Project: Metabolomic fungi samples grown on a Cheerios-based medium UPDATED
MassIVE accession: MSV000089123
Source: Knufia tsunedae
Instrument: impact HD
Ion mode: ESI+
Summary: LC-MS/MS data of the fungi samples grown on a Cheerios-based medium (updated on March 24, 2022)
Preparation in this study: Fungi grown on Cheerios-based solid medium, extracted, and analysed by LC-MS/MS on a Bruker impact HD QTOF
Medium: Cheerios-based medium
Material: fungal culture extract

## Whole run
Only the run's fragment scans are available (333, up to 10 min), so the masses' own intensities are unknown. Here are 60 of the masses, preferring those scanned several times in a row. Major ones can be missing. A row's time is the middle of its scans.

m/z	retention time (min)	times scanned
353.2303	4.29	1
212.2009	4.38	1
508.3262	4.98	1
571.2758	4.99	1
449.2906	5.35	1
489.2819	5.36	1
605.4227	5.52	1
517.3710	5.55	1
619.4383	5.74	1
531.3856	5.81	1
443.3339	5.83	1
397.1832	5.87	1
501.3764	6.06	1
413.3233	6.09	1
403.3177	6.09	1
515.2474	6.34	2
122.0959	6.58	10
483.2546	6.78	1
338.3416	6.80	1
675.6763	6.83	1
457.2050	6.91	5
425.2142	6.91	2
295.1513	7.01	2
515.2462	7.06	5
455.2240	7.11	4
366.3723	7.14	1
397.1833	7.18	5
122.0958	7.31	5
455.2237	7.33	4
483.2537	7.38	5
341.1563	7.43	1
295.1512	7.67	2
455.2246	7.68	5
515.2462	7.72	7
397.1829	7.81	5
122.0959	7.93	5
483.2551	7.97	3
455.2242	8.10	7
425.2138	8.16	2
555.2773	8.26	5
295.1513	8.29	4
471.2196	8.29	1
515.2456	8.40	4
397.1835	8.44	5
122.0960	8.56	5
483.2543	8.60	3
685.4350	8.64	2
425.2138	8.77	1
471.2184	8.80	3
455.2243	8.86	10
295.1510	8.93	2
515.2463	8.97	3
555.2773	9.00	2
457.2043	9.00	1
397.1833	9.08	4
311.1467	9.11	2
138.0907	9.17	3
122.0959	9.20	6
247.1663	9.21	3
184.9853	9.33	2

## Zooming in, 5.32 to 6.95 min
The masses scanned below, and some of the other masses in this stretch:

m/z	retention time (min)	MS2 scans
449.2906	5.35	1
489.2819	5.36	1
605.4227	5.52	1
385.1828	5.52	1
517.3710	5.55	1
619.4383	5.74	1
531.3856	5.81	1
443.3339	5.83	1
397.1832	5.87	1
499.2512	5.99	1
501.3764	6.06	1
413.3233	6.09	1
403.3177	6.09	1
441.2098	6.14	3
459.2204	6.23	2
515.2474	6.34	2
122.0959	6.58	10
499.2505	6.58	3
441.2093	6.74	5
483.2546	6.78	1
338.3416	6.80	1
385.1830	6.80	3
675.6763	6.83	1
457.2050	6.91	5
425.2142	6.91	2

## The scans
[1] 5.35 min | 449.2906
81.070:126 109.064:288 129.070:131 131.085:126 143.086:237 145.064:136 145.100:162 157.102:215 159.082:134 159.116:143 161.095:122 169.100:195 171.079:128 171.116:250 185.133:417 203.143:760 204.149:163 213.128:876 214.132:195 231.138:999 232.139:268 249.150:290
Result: Best ion formula, uncertain: C26H41O6+.
Assigned peaks:
81.070: C6H9+
109.064: C7H9O+
129.070: C10H9+
131.085: C10H11+
143.086: C11H11+
145.064: C10H9O+
145.100: C11H13+
159.116: C12H15+
161.095: C11H13O+
169.100: C13H13+
171.116: C13H15+
185.133: C14H17+
203.143: C14H19O+
213.128: C15H17O+
231.138: C15H19O2+
249.150: C15H21O3+

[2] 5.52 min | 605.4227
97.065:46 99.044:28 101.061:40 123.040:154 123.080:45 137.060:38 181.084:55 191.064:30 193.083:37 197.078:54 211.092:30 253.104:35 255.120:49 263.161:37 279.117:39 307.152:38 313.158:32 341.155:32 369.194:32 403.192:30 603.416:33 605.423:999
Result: Best ion formula, uncertain: C30H62NaO10+. Another ion of the same compound would help confirm this.
Assigned peaks:
97.065: C6H9O+
99.044: C5H7O2+

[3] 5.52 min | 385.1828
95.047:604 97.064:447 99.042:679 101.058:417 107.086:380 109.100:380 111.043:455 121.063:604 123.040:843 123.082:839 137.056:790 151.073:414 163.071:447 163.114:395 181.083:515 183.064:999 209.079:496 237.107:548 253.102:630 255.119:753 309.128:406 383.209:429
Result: Best ion formula, uncertain: C19H29O8+. This scan alone may not settle the call.

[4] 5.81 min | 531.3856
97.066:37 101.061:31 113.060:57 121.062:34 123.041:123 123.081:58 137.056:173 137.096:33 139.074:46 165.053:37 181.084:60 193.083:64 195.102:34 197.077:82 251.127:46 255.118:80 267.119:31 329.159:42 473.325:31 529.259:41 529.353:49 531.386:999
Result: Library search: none. Formula candidates: C27H56NaO8+, score 0.08. By mass alone: 113.060 C6H9O2+, 97.066 C6H9O+.

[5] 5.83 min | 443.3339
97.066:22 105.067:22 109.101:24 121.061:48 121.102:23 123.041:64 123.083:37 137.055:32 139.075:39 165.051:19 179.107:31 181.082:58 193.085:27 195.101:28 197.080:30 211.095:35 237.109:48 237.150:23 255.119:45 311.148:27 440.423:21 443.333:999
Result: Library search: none. No confident formula. By mass alone: 121.102 C9H13+, 109.101 C8H13+.

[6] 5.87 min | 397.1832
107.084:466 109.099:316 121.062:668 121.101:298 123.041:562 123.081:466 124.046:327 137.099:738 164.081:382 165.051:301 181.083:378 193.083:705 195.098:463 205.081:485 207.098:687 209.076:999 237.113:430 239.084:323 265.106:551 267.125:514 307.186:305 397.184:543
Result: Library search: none. No confident formula. By mass alone: 121.101 C9H13+.

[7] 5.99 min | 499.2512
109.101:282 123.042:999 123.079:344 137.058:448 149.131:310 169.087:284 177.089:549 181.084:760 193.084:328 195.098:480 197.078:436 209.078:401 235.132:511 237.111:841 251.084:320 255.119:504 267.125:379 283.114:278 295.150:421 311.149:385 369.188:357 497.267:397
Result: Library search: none. No confident formula. By mass alone: 109.101 C8H13+.

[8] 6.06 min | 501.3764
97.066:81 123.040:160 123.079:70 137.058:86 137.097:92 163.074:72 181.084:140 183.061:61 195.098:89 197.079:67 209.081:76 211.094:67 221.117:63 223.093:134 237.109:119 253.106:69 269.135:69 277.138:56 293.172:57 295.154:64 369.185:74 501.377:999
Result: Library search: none. No confident formula. By mass alone: 97.066 C6H9O+.

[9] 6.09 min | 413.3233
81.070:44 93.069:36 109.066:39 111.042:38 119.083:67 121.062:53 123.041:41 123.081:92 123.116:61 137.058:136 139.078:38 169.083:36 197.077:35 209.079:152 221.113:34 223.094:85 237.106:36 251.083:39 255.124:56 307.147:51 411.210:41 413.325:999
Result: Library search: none. No confident formula. By mass alone: 123.116 C9H15+, 109.066 C7H9O+, 93.069 C7H9+, 81.070 C6H9+.

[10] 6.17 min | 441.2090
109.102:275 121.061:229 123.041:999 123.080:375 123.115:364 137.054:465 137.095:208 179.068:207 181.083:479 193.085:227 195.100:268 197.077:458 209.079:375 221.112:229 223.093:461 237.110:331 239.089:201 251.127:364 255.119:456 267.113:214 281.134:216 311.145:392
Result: Ion C20H34NaO9+, likely [M+Na]+ of C20H34O9; structure open. This scan alone may not settle the call.
Assigned peaks:
109.102: C8H13+
123.115: C9H15+
239.089: C10H16NaO5+
281.134: C13H22NaO5+ (loss of C7H12O4)
311.145: C14H24NaO6+ (loss of C6H10O3)

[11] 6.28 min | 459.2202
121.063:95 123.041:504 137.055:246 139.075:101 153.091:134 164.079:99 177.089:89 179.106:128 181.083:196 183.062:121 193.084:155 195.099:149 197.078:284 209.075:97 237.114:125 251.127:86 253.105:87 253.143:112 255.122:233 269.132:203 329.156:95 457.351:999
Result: Likely magnesium adduct ion: MgC16H38N3O8Cl+.

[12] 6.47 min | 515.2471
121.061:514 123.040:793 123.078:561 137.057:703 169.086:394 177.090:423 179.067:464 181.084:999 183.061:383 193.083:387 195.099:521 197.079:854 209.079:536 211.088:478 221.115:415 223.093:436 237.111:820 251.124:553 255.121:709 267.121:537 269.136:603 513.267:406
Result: Best ion formula, uncertain: C21H35N6O9+. This spectrum alone may not be enough to confirm it.
Assigned peaks:
169.086: C9H13O3+
221.115: C9H13N6O+

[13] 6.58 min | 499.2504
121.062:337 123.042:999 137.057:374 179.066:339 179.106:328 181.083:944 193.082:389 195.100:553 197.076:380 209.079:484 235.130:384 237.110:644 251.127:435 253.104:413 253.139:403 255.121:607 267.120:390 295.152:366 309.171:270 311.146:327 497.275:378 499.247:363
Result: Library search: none. Formula candidates: C23H40NaO10+, score 0.11.

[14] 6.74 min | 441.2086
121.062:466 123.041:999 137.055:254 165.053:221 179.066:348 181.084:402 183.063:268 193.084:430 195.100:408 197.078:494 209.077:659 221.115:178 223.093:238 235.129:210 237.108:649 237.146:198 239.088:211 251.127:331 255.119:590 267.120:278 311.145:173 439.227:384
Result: Ion C20H34NaO9+, likely [M+Na]+ of C20H34O9; structure open. This scan alone may not settle the call.
Assigned peaks:
221.115: C11H18NaO3+
239.088: C10H16NaO5+
311.145: C14H24NaO6+ (loss of C6H10O3)

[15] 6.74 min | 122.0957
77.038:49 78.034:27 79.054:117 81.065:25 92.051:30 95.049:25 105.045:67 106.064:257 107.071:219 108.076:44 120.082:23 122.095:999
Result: Ion C8H12N+, likely [M+H]+ of C8H11N; structure open. This scan alone may not settle the call.
Assigned peaks:
77.038: C6H5+ (loss of C2H7N)
78.034: C5H4N+ (loss of C3H8)
79.054: C6H7+ (loss of C2H5N)
106.064: C7H8N+ (loss of CH4)
122.095: precursor
Chance of each structure for C8H11N [M+H]+:
2,4,6-Trimethylpyridine, Cc1cc(C)nc(C)c1: 0.31
2,3,6-trimethylpyridine, Cc1ccc(C)c(C)n1: 0.03
something else: 0.66

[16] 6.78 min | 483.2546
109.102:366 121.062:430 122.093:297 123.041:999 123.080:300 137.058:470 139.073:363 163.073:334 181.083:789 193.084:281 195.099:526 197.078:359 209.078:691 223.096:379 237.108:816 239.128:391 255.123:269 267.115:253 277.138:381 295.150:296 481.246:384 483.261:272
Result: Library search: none. No confident formula. By mass alone: 109.102 C8H13+.

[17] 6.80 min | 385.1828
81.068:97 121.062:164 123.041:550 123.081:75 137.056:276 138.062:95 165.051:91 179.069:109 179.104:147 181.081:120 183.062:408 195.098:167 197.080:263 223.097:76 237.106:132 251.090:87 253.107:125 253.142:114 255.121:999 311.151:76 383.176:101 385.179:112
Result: Best ion formula, uncertain: C17H30NaO8+.
Assigned peaks:
251.090: C11H16NaO5+ (loss of C6H14O3)
385.179: precursor

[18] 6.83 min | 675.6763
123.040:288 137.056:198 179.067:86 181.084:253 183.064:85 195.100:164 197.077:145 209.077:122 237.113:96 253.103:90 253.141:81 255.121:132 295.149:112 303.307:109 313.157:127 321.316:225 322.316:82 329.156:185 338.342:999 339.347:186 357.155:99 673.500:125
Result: Best ion formula, uncertain: C44H87N2O2+.

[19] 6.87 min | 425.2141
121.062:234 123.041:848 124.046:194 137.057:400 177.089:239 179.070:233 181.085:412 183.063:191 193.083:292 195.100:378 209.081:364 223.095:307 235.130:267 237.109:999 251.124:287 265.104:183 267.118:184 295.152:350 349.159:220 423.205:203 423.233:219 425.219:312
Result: Ion C20H34NaO8+, likely [M+Na]+ of C20H34O8; structure open.
Assigned peaks:
251.124: C12H20NaO4+ (loss of C8H14O4)
265.104: C12H18NaO5+ (loss of C8H16O3)
349.159: C17H26NaO6+ (loss of C3H8O2)

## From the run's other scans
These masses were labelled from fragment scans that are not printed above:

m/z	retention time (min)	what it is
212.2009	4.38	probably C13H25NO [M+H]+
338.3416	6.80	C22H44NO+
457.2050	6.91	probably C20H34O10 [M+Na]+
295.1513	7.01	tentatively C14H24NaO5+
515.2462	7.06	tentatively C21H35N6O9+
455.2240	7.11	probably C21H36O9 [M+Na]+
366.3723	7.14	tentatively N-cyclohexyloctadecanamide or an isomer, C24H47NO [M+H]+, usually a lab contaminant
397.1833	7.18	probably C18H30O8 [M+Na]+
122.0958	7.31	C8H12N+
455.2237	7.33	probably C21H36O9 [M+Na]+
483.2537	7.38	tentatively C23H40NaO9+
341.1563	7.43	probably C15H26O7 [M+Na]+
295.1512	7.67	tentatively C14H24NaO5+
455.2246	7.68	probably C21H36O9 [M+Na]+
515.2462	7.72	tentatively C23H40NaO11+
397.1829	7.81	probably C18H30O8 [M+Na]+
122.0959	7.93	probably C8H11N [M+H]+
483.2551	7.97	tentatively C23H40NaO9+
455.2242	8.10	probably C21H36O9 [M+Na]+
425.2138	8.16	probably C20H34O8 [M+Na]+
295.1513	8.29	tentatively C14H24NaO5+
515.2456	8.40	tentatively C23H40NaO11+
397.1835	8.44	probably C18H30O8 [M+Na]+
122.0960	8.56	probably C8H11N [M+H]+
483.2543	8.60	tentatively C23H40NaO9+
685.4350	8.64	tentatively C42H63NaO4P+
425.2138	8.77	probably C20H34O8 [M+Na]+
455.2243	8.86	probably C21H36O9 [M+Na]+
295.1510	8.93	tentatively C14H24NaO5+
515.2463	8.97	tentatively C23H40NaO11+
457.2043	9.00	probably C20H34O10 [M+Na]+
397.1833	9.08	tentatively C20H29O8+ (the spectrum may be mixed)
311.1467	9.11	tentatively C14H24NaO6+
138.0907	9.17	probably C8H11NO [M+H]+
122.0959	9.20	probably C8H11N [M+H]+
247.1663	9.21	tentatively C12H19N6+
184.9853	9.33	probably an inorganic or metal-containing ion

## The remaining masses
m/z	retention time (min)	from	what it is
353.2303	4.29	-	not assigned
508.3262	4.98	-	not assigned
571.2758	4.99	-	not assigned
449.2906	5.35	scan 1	tentatively C26H41O6+
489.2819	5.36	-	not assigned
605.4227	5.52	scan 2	tentatively C30H62NaO10+
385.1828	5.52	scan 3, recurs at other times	tentatively C19H29O8+ (perhaps background, or a peak's tail)
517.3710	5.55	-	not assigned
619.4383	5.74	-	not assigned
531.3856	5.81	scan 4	not assigned
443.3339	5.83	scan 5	not assigned
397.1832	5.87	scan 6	not assigned
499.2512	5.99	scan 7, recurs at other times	not assigned (perhaps background, or a peak's tail)
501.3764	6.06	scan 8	not assigned
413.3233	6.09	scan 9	not assigned
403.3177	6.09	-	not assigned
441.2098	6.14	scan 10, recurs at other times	probably C20H34O9 [M+Na]+ (perhaps background, or a peak's tail)
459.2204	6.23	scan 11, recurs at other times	probably a magnesium adduct ion (perhaps background, or a peak's tail)
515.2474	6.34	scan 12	tentatively C21H35N6O9+
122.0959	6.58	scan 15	probably C8H11N [M+H]+
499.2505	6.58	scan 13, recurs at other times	not assigned (perhaps background, or a peak's tail)
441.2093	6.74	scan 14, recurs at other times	probably C20H34O9 [M+Na]+ (perhaps background, or a peak's tail)
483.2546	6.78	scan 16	not assigned
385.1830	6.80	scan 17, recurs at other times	tentatively C17H30NaO8+ (perhaps background, or a peak's tail)
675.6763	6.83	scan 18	tentatively C44H87N2O2+
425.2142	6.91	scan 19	probably C20H34O8 [M+Na]+
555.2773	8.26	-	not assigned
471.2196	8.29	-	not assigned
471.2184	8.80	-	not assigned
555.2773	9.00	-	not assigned